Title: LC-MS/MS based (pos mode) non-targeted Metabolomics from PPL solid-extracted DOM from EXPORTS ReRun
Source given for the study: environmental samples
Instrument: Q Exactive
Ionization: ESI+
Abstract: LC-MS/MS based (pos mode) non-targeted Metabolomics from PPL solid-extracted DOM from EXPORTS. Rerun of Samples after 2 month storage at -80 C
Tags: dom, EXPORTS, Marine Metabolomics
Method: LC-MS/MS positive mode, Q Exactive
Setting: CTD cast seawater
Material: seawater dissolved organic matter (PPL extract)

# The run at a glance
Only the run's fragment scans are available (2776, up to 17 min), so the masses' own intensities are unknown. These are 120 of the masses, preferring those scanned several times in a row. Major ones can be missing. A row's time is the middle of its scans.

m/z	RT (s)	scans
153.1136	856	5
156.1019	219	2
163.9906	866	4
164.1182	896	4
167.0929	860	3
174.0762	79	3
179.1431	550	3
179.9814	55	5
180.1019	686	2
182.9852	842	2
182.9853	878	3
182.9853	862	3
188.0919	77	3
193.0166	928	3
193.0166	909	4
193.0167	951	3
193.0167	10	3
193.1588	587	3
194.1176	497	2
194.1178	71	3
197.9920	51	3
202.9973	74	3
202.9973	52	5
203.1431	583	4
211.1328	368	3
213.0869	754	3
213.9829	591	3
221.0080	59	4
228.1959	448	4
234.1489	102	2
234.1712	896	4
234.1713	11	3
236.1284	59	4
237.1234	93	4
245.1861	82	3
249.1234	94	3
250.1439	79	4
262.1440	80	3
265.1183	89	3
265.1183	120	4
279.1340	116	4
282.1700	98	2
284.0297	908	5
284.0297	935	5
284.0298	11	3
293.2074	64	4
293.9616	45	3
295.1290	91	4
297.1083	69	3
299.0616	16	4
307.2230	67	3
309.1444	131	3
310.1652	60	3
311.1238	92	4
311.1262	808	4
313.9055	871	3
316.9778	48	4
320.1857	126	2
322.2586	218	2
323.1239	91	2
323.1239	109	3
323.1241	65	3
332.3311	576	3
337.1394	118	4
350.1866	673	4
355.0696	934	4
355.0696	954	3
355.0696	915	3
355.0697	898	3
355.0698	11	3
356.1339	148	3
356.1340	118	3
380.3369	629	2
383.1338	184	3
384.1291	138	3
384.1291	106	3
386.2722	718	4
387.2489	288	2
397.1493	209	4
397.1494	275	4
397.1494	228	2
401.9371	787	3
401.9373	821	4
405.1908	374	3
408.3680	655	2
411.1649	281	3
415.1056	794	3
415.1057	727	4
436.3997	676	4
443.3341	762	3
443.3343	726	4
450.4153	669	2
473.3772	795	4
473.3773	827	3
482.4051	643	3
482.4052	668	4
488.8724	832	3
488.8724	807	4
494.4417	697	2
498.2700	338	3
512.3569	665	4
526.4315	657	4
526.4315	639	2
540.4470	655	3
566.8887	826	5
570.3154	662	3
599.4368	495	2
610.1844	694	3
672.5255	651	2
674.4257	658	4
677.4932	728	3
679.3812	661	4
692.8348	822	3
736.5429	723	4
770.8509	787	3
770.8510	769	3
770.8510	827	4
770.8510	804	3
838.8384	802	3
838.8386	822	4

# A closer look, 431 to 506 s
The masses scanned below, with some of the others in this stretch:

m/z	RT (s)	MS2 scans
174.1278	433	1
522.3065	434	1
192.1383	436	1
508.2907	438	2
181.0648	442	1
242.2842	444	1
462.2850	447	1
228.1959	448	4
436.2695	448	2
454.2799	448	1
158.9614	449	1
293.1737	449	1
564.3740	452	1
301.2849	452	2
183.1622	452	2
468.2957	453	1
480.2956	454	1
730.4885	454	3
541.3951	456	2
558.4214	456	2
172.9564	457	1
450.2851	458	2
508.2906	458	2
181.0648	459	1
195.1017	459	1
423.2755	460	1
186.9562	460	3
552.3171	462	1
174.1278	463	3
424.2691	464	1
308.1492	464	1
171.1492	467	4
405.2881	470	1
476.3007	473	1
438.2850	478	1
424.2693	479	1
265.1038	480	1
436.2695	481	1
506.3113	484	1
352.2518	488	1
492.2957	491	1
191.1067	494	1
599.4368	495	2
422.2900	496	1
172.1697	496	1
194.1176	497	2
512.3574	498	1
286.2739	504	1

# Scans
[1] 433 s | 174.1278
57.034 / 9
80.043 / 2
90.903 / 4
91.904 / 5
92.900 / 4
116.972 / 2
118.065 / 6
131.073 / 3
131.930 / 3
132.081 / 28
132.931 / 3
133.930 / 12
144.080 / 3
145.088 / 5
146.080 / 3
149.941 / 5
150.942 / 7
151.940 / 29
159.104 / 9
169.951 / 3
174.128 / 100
The ion is C12H16N+.

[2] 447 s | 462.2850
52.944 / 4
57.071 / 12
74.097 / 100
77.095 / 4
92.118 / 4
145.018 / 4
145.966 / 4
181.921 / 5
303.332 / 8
Best ion formula, uncertain: C26H40NO6+. This scan alone may not settle the call.
Annotated peaks: 74.097 C4H12N+; 57.071 C4H9+

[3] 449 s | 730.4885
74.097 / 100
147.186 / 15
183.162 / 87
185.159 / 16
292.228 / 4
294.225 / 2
Formula candidates: C42H68NO9+ 0.60. If right, neutral C42H67NO9, [M+H]+. Under C42H68NO9+: fragment formulas: 292.228 C18H30NO2+, 74.097 C4H12N+. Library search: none.

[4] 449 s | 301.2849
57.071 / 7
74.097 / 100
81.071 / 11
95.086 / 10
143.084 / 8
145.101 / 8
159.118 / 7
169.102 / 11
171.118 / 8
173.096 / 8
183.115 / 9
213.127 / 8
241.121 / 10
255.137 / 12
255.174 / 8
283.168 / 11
Best ion formula, uncertain: C17H37N2O2+. This scan alone may not settle the call.
Annotated peaks: 159.118 C12H15+; 145.101 C11H13+; 95.086 C7H11+; 81.071 C6H9+; 74.097 C4H12N+; 57.071 C4H9+

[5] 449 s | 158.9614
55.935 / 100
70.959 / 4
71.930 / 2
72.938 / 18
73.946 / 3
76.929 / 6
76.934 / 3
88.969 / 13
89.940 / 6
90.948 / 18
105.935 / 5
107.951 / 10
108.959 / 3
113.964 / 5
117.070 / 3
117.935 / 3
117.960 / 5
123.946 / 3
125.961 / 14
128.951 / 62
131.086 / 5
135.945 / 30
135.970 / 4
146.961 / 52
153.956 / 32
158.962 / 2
Reads as salt cluster ion.

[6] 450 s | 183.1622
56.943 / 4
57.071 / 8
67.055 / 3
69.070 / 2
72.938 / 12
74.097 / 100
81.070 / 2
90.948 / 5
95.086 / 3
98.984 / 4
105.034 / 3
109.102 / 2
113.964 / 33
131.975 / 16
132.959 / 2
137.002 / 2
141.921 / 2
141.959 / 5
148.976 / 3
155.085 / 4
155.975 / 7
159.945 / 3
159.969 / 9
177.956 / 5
By mass alone: 74.097 C4H12N+. Formula: undetermined. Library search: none.

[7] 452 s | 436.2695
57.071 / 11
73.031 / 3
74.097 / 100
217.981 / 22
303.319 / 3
Best ion formula, uncertain: C24H38NO6+. This scan alone may not settle the call.
Annotated peaks: 74.097 C4H12N+; 57.071 C4H9+

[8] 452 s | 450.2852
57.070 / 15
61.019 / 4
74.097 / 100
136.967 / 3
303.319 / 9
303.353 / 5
By mass alone: 74.097 C4H12N+, 57.070 C4H9+. Formula candidates: C25H40NO6+ 0.45. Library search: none.

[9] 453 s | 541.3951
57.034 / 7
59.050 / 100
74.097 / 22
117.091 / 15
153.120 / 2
Likely PPG (9), CC(O)COC(C)COC(C)COC(C)COC(C)COC(C)COC(C)COC(C)COC(C)CO (C27H56O10, [M+H]+). Class: Organooxygen compounds.
Annotated peaks: 117.091 C6H13O2+; 59.050 C3H7O+; 57.034 C3H5O+
Chance of each structure for C27H56O10 [M+H]+: PPG (9), CC(O)COC(C)COC(C)COC(C)COC(C)COC(C)COC(C)COC(C)COC(C)CO: 0.72; other: 0.28

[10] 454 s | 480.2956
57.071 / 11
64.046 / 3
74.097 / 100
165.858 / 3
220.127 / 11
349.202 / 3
Best ion formula, uncertain: C26H42NO7+.
Annotated peaks: 74.097 C4H12N+; 57.071 C4H9+

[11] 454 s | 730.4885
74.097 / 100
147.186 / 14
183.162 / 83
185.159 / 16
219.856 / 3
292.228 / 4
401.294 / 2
By mass alone: 74.097 C4H12N+. Formula candidates: C42H68NO9+ 0.59. If right, neutral C42H67NO9, [M+H]+. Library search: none.

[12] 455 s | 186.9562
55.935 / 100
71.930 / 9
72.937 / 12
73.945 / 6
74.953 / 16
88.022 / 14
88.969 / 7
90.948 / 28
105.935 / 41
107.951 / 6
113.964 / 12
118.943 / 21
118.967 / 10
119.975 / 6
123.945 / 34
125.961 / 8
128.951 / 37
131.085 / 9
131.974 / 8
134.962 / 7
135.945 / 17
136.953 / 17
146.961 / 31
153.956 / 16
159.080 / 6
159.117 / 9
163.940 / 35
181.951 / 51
Reads as inorganic or metal-containing ion.

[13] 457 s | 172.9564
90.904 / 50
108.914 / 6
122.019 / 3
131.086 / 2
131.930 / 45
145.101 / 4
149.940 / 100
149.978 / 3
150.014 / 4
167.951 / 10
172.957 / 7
Reads as inorganic or metal-containing ion.

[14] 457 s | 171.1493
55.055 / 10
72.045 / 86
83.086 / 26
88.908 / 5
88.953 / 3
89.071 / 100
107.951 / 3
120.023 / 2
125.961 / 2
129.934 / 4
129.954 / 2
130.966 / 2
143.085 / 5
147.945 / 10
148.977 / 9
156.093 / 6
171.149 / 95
C9H19N2O+; most likely C9H18N2O as [M+H]+. No structure assigned.
Annotated peaks: 171.149 precursor; 89.071 C3H9N2O+ (loss of C6H10); 83.086 C6H11+ (loss of C3H8N2O); 72.045 C3H6NO+ (loss of C6H13N); 55.055 C4H7+ (loss of C5H12N2O)
Chance of each structure for C9H18N2O [M+H]+: 3-Cyclohexyl-1,1-dimethylurea, CN(C)C(=O)NC1CCCCC1: 0.14; other: 0.86

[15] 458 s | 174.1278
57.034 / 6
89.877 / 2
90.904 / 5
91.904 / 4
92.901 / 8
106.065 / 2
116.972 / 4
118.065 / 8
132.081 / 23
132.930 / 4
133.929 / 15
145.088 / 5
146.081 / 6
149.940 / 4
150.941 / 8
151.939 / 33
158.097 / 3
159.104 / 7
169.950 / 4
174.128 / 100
The ion is C12H16N+.

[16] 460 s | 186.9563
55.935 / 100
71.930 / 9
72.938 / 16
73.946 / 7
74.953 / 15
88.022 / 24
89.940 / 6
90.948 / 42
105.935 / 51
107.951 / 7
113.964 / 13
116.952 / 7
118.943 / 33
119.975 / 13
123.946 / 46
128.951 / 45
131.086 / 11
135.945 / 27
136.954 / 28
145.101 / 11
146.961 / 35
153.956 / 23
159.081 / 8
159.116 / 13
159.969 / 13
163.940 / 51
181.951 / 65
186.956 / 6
Reads as inorganic or metal-containing ion.

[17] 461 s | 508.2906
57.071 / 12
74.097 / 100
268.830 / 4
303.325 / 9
Best ion formula, uncertain: C27H42NO8+. This scan alone may not settle the call.
Annotated peaks: 74.097 C4H12N+; 57.071 C4H9+

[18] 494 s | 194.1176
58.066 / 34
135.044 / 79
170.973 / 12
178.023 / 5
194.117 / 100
[M]+ of C11H16NO2; a weak lead is (4-carboxyphenyl)methyl-trimethylazanium, C[N+](C)(C)Cc1ccc(C(=O)O)cc1 or something close to it.
Annotated peaks: 194.117 precursor; 135.044 C8H7O2+ (loss of C3H9N); 58.066 C3H8N+ (loss of C8H8O2)
Chance of each structure for C11H16NO2 [M]+: (4-carboxyphenyl)methyl-trimethylazanium, C[N+](C)(C)Cc1ccc(C(=O)O)cc1: 0.34; (3-carboxyphenyl)methyl-trimethylazanium, C[N+](C)(C)Cc1cccc(C(=O)O)c1: 0.06; other: 0.60

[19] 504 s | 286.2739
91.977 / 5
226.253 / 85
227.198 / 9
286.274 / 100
C17H36NO2+; most likely C17H35NO2 as [M+H]+. No structure assigned.
Annotated peaks: 286.274 precursor; 226.253 C15H32N+ (loss of C2H4O2)
Chance of each structure for C17H35NO2 [M+H]+: 3-(tetradecylamino)propanoic acid, CCCCCCCCCCCCCCNCCC(=O)O: 0.25; other: 0.75

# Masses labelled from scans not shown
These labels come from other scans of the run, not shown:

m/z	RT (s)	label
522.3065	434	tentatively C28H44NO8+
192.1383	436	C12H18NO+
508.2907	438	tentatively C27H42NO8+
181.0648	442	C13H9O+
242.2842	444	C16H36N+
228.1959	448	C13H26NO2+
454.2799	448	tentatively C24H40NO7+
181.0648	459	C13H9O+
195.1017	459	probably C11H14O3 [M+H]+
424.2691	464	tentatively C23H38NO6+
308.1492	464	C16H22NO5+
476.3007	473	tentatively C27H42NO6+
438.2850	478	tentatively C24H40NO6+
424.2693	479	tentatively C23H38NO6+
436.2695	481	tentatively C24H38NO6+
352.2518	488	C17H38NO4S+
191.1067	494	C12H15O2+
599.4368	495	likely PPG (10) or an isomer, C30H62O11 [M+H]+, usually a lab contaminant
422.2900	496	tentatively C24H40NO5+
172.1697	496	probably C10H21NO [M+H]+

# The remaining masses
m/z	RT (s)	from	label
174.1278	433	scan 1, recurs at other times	probably C12H16N+ (perhaps background, or a peak's tail)
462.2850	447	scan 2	tentatively C26H40NO6+
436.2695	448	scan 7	tentatively C24H38NO6+
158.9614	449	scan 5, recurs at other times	probably a salt cluster ion (perhaps background, or a peak's tail)
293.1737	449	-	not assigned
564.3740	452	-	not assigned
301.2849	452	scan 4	tentatively C17H37N2O2+
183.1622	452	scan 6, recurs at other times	not assigned (perhaps background, or a peak's tail)
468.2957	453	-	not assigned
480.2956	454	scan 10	tentatively C26H42NO7+
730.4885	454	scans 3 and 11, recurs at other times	not assigned (perhaps background, or a peak's tail)
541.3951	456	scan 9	likely PPG (9), C27H56O10 [M+H]+, usually a lab contaminant
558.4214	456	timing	probably [M+NH4]+ of the molecule that gives 541.3951 (likely PPG (9)), usually a lab contaminant
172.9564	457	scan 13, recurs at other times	probably an inorganic or metal-containing ion (perhaps background, or a peak's tail)
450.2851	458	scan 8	not assigned
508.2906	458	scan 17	tentatively C27H42NO8+
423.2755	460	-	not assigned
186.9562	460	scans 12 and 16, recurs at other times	probably an inorganic or metal-containing ion (perhaps background, or a peak's tail)
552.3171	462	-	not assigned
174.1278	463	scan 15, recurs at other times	probably C12H16N+ (perhaps background, or a peak's tail)
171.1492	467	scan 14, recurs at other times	probably C9H18N2O [M+H]+ (perhaps background, or a peak's tail)
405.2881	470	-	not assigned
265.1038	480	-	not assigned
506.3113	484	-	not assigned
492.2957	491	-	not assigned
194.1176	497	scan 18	tentatively (4-carboxyphenyl)methyl-trimethylazanium or an isomer, C11H16NO2 [M]+, usually a lab contaminant
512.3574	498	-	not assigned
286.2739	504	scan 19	probably C17H35NO2 [M+H]+

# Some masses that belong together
- At 456 s, 2 masses probably come from one molecule, likely PPG (9) (C27H56O10), usually a lab contaminant: 541.3951 [M+H]+ and 558.4214 [M+NH4]+.